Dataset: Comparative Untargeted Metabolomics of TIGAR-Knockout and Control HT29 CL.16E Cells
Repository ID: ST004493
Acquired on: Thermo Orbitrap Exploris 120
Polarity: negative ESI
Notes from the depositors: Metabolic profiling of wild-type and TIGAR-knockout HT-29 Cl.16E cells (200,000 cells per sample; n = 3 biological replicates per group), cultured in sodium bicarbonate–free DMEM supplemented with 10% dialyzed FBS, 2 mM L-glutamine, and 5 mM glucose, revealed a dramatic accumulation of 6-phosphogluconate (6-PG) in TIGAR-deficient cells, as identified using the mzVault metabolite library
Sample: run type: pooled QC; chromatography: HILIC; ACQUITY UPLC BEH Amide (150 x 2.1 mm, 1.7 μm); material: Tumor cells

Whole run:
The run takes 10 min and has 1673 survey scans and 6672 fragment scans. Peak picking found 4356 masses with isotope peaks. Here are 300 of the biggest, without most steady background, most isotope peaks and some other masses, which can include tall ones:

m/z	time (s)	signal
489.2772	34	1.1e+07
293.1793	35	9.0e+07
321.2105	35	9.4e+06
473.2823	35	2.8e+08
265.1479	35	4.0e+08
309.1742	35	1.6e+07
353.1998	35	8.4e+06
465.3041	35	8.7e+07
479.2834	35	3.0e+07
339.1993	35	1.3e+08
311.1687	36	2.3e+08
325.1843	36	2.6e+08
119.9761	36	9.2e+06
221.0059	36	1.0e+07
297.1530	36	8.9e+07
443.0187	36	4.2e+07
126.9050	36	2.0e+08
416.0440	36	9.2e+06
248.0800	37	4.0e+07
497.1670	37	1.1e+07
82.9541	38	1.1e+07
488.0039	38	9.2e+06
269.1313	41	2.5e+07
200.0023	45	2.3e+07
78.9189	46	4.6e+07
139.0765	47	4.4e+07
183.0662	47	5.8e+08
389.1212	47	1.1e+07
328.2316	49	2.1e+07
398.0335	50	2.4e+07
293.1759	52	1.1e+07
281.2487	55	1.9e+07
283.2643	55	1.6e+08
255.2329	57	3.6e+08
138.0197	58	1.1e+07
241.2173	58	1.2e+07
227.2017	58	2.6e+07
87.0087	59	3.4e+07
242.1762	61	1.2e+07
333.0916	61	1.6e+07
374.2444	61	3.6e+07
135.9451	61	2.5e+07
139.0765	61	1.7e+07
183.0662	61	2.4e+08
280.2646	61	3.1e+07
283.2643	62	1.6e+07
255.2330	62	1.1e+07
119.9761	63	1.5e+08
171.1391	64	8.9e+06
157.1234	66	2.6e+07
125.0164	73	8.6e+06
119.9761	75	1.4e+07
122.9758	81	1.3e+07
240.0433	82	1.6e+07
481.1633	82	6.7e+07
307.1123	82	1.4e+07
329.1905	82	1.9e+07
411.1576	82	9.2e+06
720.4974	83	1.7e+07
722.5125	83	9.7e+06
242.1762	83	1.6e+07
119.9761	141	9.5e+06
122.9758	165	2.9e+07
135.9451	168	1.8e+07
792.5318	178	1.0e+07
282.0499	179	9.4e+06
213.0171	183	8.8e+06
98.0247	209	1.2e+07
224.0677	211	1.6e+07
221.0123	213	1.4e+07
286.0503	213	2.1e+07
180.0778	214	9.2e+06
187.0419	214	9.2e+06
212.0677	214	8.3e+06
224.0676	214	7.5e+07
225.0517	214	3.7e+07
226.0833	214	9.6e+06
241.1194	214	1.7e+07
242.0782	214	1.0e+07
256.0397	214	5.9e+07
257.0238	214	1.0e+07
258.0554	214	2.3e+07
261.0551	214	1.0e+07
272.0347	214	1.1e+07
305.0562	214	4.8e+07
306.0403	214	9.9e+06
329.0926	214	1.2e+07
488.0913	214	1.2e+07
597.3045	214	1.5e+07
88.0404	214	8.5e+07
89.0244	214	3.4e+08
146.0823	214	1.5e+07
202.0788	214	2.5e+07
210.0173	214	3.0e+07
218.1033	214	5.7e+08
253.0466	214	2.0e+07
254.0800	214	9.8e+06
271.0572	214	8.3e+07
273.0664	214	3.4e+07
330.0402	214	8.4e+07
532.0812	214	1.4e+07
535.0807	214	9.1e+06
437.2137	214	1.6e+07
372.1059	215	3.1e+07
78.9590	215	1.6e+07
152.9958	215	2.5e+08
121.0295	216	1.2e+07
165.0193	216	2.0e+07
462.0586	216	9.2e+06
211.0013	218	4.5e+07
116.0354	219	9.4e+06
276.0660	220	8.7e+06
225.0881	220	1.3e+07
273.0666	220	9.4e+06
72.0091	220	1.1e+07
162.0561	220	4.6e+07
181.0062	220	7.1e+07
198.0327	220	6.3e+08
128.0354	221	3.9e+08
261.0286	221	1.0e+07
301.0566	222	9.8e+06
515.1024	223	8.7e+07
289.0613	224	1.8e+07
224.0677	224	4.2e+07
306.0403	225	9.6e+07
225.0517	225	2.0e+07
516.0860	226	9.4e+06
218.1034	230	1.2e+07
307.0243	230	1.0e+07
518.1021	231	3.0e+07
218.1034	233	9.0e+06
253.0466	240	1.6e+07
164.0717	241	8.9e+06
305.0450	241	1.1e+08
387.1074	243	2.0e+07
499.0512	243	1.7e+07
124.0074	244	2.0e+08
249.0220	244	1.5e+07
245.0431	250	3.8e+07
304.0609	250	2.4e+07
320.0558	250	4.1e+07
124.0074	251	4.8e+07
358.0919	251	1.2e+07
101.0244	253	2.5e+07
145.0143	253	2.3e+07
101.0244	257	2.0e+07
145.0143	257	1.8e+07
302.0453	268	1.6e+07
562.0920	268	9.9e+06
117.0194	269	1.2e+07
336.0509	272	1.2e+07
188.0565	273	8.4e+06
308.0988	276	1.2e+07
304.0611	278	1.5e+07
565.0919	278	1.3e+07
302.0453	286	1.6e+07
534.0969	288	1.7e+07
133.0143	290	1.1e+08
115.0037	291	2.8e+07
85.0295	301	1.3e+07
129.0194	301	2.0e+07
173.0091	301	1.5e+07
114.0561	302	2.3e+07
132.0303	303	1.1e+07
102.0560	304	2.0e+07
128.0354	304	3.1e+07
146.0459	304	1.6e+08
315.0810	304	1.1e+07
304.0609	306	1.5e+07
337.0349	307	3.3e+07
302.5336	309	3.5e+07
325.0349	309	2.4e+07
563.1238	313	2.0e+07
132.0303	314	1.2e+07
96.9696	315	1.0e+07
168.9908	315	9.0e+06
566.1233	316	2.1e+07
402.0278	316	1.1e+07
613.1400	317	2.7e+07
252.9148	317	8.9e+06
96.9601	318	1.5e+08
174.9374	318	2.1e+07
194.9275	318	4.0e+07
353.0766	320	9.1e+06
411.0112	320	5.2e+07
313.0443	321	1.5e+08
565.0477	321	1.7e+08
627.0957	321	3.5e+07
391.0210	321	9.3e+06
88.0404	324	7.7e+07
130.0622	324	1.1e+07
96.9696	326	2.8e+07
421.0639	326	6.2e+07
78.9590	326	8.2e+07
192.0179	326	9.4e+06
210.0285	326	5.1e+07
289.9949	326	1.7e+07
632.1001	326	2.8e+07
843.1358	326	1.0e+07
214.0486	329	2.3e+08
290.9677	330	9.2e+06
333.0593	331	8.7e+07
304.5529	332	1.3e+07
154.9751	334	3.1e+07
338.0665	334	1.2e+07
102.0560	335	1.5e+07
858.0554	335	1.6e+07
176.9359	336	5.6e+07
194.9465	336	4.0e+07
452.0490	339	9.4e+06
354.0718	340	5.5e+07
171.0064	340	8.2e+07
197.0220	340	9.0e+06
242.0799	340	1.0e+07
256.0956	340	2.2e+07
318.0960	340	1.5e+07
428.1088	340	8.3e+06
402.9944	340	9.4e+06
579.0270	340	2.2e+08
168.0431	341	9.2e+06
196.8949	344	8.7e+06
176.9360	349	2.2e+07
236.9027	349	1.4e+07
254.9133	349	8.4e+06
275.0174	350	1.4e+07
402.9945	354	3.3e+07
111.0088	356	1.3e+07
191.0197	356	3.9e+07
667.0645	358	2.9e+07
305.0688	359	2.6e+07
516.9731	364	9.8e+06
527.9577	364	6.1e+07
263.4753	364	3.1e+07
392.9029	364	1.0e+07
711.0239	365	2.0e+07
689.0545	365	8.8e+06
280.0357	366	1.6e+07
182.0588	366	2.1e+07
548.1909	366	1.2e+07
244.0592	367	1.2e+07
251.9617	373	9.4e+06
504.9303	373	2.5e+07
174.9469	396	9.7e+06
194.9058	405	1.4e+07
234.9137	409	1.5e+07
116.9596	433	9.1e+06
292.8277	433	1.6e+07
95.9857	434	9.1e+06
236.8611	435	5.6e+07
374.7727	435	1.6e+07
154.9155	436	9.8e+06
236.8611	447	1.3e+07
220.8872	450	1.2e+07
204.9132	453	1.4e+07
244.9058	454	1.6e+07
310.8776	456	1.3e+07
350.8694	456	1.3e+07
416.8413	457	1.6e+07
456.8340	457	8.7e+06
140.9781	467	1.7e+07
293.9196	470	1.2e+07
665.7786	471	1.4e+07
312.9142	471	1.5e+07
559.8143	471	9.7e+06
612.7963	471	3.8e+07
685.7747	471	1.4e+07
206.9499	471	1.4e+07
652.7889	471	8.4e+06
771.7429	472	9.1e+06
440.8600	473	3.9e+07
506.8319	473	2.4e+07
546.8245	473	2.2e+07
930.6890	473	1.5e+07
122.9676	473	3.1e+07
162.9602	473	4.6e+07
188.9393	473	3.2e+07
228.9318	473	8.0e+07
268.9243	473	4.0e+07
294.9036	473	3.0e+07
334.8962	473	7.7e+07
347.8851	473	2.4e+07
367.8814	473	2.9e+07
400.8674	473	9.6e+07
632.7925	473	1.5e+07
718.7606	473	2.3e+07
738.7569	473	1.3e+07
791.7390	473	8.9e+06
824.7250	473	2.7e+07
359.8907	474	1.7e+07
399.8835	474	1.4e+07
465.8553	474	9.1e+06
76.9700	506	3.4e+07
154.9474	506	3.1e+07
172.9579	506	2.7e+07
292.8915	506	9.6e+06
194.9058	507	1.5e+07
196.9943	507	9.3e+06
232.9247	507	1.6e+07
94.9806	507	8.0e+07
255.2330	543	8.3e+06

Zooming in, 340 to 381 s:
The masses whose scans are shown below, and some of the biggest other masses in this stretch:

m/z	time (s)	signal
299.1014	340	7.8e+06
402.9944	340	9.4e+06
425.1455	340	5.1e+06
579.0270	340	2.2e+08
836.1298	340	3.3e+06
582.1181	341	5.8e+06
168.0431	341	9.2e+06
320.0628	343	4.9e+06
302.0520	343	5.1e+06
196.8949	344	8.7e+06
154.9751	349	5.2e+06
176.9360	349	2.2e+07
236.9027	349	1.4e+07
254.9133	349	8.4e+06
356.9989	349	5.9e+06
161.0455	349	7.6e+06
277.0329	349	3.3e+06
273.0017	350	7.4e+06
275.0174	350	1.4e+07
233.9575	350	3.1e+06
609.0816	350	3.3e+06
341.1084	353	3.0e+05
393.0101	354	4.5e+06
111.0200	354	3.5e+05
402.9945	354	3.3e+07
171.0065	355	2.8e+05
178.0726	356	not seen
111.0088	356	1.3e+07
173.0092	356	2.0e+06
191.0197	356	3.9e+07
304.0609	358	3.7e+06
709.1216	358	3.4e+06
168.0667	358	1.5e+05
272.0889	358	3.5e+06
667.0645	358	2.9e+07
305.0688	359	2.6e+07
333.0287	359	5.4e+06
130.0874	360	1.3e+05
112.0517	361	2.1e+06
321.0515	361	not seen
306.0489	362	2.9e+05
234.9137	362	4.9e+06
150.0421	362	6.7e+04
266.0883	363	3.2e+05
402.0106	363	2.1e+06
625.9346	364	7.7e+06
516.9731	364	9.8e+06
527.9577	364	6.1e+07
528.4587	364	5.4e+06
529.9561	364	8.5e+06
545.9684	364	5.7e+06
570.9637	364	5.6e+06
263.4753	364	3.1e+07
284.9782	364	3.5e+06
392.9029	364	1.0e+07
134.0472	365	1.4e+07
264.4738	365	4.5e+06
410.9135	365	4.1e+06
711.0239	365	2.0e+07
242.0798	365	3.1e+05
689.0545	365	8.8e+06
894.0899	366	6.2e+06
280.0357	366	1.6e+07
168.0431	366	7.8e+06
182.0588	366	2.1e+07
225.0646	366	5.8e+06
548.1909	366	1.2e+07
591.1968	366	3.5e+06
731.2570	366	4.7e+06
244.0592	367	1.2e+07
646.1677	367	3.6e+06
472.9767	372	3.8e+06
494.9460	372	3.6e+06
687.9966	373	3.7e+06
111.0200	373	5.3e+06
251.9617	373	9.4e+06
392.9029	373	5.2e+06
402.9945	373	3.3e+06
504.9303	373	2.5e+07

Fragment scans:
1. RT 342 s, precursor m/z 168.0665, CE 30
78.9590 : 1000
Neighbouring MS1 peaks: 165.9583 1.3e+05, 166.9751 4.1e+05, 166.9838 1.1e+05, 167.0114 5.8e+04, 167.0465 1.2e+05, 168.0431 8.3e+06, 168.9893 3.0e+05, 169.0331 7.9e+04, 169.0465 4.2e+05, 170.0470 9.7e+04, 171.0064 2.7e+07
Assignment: Reads as inorganic or metal-containing ion. This scan alone may not settle the call. (p = 0.78) The spectrum may be mixed.

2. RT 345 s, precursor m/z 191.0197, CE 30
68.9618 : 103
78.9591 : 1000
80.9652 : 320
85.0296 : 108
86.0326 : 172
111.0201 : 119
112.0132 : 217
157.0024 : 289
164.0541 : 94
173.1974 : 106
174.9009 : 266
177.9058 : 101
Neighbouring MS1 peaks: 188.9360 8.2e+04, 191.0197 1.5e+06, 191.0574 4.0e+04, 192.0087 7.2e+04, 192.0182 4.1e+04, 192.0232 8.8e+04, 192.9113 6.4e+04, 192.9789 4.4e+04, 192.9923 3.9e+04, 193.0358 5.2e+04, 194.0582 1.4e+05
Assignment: Composition C6H7O7-; not identified further. Much of the strong signal is not assigned to this ion.

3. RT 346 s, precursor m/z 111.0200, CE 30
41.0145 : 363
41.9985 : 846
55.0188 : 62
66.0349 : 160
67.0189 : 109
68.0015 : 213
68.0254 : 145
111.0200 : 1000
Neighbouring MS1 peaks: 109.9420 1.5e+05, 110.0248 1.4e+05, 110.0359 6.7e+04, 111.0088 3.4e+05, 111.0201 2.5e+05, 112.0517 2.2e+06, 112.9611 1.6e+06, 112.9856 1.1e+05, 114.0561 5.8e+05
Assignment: C4H3N2O2-; most likely C4H4N2O2 as [M-H]-. No structure assigned. (p = 0.98).
Peaks: 41.9985 CNO- (loss of C3H3NO) | 55.0188 C3H3O- (loss of CN2O) | 68.0015 C2N2O-• | 111.0200 precursor
Candidates for C4H4N2O2 [M-H]-, with the chance of each: Uracil, O=c1cc[nH]c(=O)[nH]1 (23%) | 5-methylimidazole-2,4-dione, CC1=NC(=O)NC1=O (8%) | none of these (69%)

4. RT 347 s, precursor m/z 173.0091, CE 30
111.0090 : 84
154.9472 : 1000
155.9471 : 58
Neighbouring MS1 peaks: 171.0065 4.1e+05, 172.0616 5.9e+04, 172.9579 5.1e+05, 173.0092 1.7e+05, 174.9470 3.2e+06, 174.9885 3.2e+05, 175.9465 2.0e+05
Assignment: Composition C6H5O6-; not identified further. This scan alone may not settle the call. Much of the strong signal is not assigned to this ion. The spectrum may be mixed.

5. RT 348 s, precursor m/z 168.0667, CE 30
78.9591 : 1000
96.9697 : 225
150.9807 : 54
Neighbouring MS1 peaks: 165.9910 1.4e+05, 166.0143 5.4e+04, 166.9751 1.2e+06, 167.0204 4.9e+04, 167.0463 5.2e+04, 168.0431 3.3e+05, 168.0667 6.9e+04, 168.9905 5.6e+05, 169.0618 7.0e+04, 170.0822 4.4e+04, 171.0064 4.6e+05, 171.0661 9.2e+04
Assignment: Reads as inorganic or metal-containing ion. (p = 0.80) The spectrum may be mixed.

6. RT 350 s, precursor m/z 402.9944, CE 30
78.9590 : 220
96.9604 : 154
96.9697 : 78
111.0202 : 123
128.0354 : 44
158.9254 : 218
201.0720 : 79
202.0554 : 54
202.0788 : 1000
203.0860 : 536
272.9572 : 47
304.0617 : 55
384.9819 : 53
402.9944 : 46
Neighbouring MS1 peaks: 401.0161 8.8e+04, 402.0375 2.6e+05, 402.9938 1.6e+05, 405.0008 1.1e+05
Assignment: Composition C9H13N2O12P2-; not identified further. Much of the strong signal is not assigned to this ion.

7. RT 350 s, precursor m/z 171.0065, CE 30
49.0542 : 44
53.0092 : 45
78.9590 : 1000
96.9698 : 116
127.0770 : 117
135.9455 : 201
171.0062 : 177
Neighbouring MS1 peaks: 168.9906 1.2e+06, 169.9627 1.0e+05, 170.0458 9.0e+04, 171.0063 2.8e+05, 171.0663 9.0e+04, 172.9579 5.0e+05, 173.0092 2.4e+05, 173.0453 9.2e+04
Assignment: Composition C3H8O6P-; not identified further. This scan alone may not settle the call. (p = 0.97).
Peaks: 78.9590 O3P- (loss of C3H8O3) | 96.9698 H2O4P- (loss of C3H6O2) | 171.0062 precursor

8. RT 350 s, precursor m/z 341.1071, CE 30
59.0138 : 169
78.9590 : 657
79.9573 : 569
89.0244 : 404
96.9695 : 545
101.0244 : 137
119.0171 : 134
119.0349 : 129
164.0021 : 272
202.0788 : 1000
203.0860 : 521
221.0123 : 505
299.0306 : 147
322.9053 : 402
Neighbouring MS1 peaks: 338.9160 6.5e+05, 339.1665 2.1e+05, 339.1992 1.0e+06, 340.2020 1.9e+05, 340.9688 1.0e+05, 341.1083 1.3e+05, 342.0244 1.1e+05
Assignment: Low-mass fragments fit 119.0349 C4H7O4-, 101.0244 C4H5O3-, 89.0244 C3H5O3-, 59.0138 C2H3O2-. Possible markers: 89.0244 (lactate). No formula scored well. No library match.

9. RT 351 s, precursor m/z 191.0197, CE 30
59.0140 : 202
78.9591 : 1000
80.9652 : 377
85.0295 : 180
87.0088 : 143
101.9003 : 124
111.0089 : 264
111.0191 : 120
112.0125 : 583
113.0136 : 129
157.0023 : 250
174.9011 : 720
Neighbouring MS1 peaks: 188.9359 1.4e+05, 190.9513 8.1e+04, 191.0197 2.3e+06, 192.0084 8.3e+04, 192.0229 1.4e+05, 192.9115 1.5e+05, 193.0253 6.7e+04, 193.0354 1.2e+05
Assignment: Composition C6H7O7-; not identified further. Much of the strong signal is not assigned to this ion.

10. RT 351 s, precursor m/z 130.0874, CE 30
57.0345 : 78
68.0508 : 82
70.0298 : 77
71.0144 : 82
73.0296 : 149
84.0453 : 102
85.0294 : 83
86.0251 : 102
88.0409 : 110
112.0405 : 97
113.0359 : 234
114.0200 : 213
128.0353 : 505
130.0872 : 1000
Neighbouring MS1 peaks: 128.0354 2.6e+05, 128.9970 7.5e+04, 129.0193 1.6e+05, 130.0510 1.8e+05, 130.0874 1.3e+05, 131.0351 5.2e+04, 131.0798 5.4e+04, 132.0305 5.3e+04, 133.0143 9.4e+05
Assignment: Composition C6H12NO2-; not identified further. The spectrum may be mixed.

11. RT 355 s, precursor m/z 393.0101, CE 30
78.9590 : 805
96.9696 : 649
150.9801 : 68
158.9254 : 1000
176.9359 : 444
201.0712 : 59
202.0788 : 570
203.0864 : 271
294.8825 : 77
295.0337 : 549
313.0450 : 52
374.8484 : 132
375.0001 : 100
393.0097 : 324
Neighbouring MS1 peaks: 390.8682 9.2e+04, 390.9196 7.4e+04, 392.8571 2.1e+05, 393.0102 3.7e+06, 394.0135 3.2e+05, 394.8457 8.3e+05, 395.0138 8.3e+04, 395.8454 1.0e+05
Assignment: Reads as inorganic or metal-containing ion. This scan alone may not settle the call. (p = 0.78)

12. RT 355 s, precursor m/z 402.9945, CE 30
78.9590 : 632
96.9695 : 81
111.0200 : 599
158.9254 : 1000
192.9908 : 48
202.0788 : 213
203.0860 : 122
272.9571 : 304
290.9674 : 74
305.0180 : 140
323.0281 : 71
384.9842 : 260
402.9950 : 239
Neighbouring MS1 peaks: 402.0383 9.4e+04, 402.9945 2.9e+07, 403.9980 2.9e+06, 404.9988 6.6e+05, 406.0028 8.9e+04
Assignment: Neutral formula C9H14N2O12P2 ([M-H]-); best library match Uridine 5'-diphosphate, SMILES O=c1ccn(C2OC(COP(=O)(O)OP(=O)(O)O)C(O)C2O)c(=O)[nH]1. Class: Nucleosides, nucleotides, and analogues > Pyrimidine nucleotides.
Peaks: 78.9590 O3P- metaphosphate | 96.9695 H2O4P- dihydrogen phosphate | 111.0200 C4H3N2O2- from *n1ccc(=O)[nH]c1=O | 192.9908 C5H6O6P- | 272.9571 C5H7O9P2- (loss of C4H6N2O3) | 290.9674 C5H9O10P2- from *C1OC(COP(=O)(O)OP(=O)(O)O)C(O)C1O | 305.0180 C9H10N2O8P- from *P(=O)(O)OCC1OC(n2ccc(=O)[nH]c2=O)C(O)C1O | 323.0281 C9H12N2O9P- from *OP(=O)(O)OCC1OC(n2ccc(=O)[nH]c2=O)C(O)C1O | 384.9842 C9H11N2O11P2- (loss of H2O) | 402.9950 precursor

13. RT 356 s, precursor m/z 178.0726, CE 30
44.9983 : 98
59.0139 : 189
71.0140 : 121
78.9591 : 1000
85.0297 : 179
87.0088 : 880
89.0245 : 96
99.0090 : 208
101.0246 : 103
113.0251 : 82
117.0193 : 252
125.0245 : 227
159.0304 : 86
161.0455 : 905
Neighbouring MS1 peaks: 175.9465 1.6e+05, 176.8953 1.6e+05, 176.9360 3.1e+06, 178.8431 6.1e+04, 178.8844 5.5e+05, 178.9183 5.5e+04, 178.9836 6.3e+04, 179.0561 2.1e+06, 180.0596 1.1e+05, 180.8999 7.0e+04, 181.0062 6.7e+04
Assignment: Neutral losses: NH3 to 161.0455, C3H9NO2 to 87.0088. Low-mass fragments fit 161.0455 C6H9O5-, 117.0193 C4H5O4-, 101.0246 C4H5O3-, 89.0245 C3H5O3-, 87.0088 C3H3O3-, 85.0297 C4H5O2-, 71.0140 C3H3O2-, 59.0139 C2H3O2-. Possible markers: 161.0455 (hexose fragment). No formula scored well. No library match.

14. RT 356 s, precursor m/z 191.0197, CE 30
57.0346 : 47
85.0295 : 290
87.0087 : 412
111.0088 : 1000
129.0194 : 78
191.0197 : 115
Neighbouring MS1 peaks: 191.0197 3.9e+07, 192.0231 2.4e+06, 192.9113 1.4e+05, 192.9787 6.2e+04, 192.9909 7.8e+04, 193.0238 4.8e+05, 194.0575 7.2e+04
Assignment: [M-H]- of Citric acid (C6H8O7); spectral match. O=C(O)CC(O)(CC(=O)O)C(=O)O. Belongs to Carboxylic acids and derivatives.
Peaks: 57.0346 C3H5O- (loss of C3H2O6) | 85.0295 C4H5O2- (loss of C2H2O5) | 87.0087 C3H3O3- (loss of C3H4O4) | 111.0088 C5H3O3- (loss of CH4O4) | 129.0194 C5H5O4- (loss of CH2O3) | 191.0197 precursor

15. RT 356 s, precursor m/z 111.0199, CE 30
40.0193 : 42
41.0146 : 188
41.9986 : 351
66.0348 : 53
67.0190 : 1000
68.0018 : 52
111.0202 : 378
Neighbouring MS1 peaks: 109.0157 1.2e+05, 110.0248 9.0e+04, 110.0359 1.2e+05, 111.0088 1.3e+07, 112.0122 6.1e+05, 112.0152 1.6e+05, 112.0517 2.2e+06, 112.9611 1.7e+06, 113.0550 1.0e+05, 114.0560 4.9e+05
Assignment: C4H3N2O2-; most likely C4H4N2O2 as [M-H]-. No structure assigned. The spectrum may be mixed.

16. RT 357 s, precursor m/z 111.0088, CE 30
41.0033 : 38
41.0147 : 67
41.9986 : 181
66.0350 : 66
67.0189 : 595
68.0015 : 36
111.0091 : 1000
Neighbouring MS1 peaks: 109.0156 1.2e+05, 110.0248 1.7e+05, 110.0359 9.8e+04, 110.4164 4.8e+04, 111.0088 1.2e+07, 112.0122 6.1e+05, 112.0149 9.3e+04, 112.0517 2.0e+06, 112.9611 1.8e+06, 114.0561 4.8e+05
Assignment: Appears at about the same time as scan 14, which has this ion among its fragments, so it may be a piece formed before the scan. Without that clue: C5H3O3-; most likely C5H4O3 as [M-H]-. No structure assigned. (p = 0.84).
Peaks: 41.0033 C2HO- (loss of C3H2O2) | 67.0189 C4H3O- (loss of CO2) | 111.0091 precursor
Candidates for C5H4O3 [M-H]-, with the chance of each: 2-Furoic acid, O=C(O)c1ccco1 (24%) | 3-Furoic acid, O=C(O)c1ccoc1 (9%) | Citraconic anhydride, CC1=CC(=O)OC1=O (9%) | 6-hydroxypyran-2-one, O=c1cccc(O)o1 (5%) | 4-hydroxy-5-methylidenefuran-2-one, C=C1OC(=O)C=C1O (4%) | none of these (49%)

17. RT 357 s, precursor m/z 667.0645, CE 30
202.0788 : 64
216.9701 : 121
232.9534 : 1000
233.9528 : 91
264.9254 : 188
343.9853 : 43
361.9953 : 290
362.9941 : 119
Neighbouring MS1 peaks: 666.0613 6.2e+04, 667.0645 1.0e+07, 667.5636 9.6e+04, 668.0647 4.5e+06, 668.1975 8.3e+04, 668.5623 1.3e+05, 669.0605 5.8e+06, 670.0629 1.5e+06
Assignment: Reads as inorganic or metal-containing ion. (p = 0.80)

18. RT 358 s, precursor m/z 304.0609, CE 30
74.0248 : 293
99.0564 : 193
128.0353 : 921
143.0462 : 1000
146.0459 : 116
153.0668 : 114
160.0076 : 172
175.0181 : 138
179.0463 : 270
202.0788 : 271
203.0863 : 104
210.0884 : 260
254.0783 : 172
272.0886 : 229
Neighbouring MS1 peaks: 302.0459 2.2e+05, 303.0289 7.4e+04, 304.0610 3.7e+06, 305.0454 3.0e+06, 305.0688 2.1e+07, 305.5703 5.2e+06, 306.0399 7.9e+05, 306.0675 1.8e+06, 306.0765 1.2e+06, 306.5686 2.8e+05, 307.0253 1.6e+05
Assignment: Neutral losses: C5H7NO3 to 175.0181. Ranked ion formulas (unconfirmed): C10H14N3O6S-, score 0.81. The first would be C10H15N3O6S as [M-H]-. Under C10H14N3O6S-: fragments: 272.0886 C10H14N3O6-, 254.0783 C10H12N3O5-, 210.0884 C9H12N3O3-, 179.0463 C8H7N2O3-, 175.0181 C5H7N2O3S-, 160.0076 C5H6NO3S-, 153.0668 C7H9N2O2-, 146.0459 C5H8NO4-, 143.0462 C5H7N2O3-, 128.0353 C5H6NO3-, 99.0564 C4H7N2O-, 74.0248 C2H4NO2-. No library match.

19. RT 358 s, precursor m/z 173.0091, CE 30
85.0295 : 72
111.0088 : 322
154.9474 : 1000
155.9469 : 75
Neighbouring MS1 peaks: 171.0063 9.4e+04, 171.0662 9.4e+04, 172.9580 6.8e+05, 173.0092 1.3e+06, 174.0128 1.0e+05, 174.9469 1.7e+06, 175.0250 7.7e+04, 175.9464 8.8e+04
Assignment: Comes out with scan 14, and the two masses fit one molecule, C6H8O7, as [M-H]- there and [M-H-H2O]- here. That would make the ion C6H5O6-.

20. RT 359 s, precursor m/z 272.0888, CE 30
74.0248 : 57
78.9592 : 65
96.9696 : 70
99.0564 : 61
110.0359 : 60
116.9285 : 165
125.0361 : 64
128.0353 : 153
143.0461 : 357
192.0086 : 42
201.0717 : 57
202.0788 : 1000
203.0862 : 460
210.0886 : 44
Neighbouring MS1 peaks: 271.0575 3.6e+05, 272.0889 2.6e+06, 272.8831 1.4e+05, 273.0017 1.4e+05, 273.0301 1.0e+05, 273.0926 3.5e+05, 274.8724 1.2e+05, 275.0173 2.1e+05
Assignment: Composition C10H14N3O6-; not identified further. Much of the strong signal is not assigned to this ion.

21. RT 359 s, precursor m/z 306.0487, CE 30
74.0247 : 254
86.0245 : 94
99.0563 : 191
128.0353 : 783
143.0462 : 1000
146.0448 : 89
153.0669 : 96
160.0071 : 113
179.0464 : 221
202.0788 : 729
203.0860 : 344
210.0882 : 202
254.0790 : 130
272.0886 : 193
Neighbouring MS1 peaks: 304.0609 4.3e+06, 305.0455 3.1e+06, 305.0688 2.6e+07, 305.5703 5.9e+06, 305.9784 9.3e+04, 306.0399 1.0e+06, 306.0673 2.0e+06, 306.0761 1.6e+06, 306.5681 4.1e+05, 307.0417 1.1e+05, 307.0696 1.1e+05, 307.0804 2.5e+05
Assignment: [M-H]- of C9H14N3O7P; best candidate, uncertain: 2'-deoxycytidine 5'-monophosphate, Nc1ccn(C2CC(O)C(COP(=O)(O)O)O2)c(=O)n1. This scan alone may not settle the call. (p = 0.60) The spectrum may be mixed.
Peaks: 74.0247 C2H4NO2- | 86.0245 C3H4NO2- | 99.0563 C4H7N2O- | 128.0353 C5H6NO3- (loss of C4H7N2O4P) | 143.0462 C5H7N2O3- (loss of C4H6NO4P) | 153.0669 C7H9N2O2- (loss of C2H4NO5P) | 179.0464 C8H7N2O3- (loss of CH6NO4P) | 210.0882 C9H12N3O3- (loss of HO4P)
Candidates for C9H14N3O7P [M-H]-, with the chance of each: 2'-deoxycytidine 5'-monophosphate, Nc1ccn(C2CC(O)C(COP(=O)(O)O)O2)c(=O)n1 (60%) | Nc1ccn(C2CC(O)(P(=O)(O)O)C(CO)O2)c(=O)n1 (3%) | none of these (37%)

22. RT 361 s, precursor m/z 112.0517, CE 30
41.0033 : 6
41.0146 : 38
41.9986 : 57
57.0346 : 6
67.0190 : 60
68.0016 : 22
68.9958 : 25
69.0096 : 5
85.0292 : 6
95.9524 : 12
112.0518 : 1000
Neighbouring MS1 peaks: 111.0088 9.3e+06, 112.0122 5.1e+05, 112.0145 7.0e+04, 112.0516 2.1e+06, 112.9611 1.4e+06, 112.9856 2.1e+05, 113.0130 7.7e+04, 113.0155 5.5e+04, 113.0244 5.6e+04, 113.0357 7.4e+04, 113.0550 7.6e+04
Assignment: C4H6N3O-; most likely C4H7N3O as [M-H]-. No structure assigned. (p = 1.00).
Peaks: 41.0033 C2HO- (loss of C2H5N3) | 41.9986 CNO- (loss of C3H6N2) | 57.0346 C3H5O- (loss of CHN3) | 68.0016 C2N2O-• | 69.0096 C2HN2O- (loss of C2H5N) | 112.0518 precursor
Candidates for C4H7N3O [M-H]-, with the chance of each: Creatinine, CN1CC(=O)NC1=N (14%) | 2-amino-N-cyanopropanamide, CC(N)C(=O)NC#N (4%) | 3-cyano-1,1-dimethylurea, CN(C)C(=O)NC#N (4%) | none of these (78%)

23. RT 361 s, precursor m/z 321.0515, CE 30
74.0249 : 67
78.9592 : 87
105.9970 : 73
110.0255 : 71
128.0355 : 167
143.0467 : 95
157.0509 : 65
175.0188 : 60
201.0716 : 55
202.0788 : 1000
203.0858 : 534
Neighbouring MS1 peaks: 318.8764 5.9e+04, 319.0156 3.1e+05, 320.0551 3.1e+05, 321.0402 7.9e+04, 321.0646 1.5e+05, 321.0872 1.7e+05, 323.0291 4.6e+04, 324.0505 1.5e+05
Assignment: Low-mass fragments fit 157.0509 C7H9O4-, 143.0467 C5H7N2O3-, 128.0355 C5H6NO3-, 74.0249 C2H4NO2-. No formula scored well. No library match.

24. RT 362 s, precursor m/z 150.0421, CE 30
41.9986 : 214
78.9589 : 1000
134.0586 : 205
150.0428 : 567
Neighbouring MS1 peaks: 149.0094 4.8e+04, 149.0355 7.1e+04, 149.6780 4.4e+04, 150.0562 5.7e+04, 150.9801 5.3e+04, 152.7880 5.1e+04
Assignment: Tentative composition C5H4N5O-.

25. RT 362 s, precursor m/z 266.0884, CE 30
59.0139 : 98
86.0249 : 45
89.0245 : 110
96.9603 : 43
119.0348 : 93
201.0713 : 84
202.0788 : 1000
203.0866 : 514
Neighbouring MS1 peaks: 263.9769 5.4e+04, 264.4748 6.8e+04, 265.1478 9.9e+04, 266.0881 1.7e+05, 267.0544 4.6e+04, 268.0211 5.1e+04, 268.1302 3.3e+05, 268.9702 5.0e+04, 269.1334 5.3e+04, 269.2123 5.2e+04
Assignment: Tentative composition C10H12N5O4-. Much of the strong signal is not assigned to this ion.

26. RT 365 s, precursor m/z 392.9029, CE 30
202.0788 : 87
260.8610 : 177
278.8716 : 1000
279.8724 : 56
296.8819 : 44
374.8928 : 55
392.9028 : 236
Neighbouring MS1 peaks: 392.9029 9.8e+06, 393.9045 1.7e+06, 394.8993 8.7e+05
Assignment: Reads as inorganic or metal-containing ion. This scan alone may not settle the call. (p = 0.78)

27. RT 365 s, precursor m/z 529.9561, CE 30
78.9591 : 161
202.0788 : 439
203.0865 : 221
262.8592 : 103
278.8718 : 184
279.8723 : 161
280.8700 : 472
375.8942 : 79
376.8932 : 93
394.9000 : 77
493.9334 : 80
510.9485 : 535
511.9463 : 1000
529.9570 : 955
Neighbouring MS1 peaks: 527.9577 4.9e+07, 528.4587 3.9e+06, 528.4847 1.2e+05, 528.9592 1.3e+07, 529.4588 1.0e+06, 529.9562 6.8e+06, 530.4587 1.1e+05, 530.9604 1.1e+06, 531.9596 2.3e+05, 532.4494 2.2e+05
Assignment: Reads as inorganic or metal-containing ion. (p = 0.80)

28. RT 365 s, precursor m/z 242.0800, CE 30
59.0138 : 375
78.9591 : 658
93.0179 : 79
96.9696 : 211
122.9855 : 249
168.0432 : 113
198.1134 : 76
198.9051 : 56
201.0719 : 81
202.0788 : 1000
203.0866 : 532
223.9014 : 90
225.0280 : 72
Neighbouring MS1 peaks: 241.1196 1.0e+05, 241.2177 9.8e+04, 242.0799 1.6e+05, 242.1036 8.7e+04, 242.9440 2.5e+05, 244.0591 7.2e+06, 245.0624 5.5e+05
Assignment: Tentative composition C7H17NO6P-. (p = 0.85).
Peaks: 59.0138 C2H3O2- (loss of C5H14NO4P) | 78.9591 O3P- (loss of C7H17NO3) | 96.9696 H2O4P- (loss of C7H15NO2) | 122.9855 C2H4O4P- (loss of C5H13NO2) | 168.0432 C4H11NO4P- (loss of C3H6O2)

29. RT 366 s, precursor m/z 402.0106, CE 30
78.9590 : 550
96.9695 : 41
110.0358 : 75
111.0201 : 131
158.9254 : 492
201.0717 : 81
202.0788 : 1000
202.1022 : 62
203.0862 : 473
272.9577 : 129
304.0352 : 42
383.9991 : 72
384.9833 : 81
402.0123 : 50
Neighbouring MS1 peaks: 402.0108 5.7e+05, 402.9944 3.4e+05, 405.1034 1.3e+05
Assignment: Composition C9H14N3O11P2-; not identified further. Much of the strong signal is not assigned to this ion.

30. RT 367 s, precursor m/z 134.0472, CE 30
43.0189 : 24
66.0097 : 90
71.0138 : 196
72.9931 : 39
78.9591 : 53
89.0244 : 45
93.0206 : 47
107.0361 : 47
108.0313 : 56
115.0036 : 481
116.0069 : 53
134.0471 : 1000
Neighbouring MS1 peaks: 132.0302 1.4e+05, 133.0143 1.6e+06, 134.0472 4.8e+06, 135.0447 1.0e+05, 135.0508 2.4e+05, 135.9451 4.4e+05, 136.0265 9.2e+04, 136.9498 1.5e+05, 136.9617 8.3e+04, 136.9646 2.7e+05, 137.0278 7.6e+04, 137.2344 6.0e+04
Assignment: Composition C5H4N5-; not identified further.

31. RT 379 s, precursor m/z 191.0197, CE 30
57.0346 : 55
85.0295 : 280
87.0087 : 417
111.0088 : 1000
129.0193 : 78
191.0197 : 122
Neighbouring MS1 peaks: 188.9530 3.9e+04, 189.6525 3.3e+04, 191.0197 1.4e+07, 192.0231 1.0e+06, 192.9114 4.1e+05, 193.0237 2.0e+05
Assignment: [M-H]-, C6H8O7, O=C(O)CC(O)(CC(=O)O)C(=O)O, Citric acid [level 2]. (Carboxylic acids and derivatives).
Peaks: 57.0346 C3H5O- (loss of C3H2O6) | 85.0295 C4H5O2- (loss of C2H2O5) | 87.0087 C3H3O3- (loss of C3H4O4) | 111.0088 C5H3O3- (loss of CH4O4) | 129.0193 C5H5O4- (loss of CH2O3) | 191.0197 precursor

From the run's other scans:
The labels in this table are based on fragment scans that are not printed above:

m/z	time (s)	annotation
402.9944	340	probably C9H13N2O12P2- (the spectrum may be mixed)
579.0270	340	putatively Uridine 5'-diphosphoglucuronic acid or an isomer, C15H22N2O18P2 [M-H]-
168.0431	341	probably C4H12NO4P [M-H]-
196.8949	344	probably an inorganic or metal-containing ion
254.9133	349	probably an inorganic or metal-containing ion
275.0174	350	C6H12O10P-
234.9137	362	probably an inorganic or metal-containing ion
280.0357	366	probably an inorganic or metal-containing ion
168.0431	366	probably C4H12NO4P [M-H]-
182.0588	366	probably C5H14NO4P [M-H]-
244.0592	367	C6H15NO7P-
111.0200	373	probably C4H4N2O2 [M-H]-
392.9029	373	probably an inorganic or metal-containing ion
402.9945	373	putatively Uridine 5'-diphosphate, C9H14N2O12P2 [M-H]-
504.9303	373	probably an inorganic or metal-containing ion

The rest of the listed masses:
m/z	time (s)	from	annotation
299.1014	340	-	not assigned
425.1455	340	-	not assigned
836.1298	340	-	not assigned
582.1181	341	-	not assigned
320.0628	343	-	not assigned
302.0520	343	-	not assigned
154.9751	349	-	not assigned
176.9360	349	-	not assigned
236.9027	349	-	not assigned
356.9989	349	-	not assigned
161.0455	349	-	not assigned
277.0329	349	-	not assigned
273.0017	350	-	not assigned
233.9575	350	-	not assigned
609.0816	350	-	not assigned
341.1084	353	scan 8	not assigned
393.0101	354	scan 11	probably an inorganic or metal-containing ion
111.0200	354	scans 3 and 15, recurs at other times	probably C4H4N2O2 [M-H]- (perhaps background, or a peak's tail)
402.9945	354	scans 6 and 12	putatively Uridine 5'-diphosphate, C9H14N2O12P2 [M-H]-
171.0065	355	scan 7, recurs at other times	probably C3H8O6P- (perhaps background, or a peak's tail)
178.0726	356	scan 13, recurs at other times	not assigned (perhaps background, or a peak's tail)
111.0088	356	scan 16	probably C5H4O3 [M-H]-
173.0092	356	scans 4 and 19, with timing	probably [M-H-H2O]- of the molecule that gives 191.0197 (putatively Citric acid)
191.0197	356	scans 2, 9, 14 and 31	putatively Citric acid, C6H8O7 [M-H]-
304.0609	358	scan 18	not assigned
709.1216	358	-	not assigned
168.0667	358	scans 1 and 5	probably an inorganic or metal-containing ion
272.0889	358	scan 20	probably C10H14N3O6- (the spectrum may be mixed)
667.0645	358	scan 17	probably an inorganic or metal-containing ion
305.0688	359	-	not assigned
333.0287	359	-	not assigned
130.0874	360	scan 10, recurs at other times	probably C6H12NO2- (the spectrum may be mixed) (perhaps background, or a peak's tail)
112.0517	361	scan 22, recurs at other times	probably C4H7N3O [M-H]- (perhaps background, or a peak's tail)
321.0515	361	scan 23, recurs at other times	not assigned (perhaps background, or a peak's tail)
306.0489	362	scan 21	tentatively 2'-deoxycytidine 5'-monophosphate, C9H14N3O7P [M-H]- (the spectrum may be mixed)
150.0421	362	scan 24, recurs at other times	tentatively C5H4N5O- (perhaps background, or a peak's tail)
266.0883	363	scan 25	tentatively C10H12N5O4- (the spectrum may be mixed)
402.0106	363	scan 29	probably C9H14N3O11P2- (the spectrum may be mixed)
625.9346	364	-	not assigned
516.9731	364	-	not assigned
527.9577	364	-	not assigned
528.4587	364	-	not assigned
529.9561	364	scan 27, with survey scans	probably an isotope peak of 527.9577
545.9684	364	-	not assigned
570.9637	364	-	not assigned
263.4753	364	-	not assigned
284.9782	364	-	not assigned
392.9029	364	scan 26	probably an inorganic or metal-containing ion
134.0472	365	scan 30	probably C5H4N5-
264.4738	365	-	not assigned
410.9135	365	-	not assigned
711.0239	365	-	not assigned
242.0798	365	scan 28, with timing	probably [M+CH3COO]- of the molecule that gives 182.0588 (C5H14NO4P)
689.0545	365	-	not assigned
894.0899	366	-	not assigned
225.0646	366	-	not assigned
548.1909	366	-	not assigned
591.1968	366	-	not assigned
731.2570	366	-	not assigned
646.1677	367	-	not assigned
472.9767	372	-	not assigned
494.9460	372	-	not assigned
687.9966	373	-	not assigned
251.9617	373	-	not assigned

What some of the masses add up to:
- At 356 s, 2 masses probably come from one molecule, putatively Citric acid (C6H8O7): 191.0197 [M-H]- and 173.0092 [M-H-H2O]-.
- At 366 s, 2 masses probably come from one molecule, C5H14NO4P: 182.0588 [M-H]- and 242.0798 [M+CH3COO]-.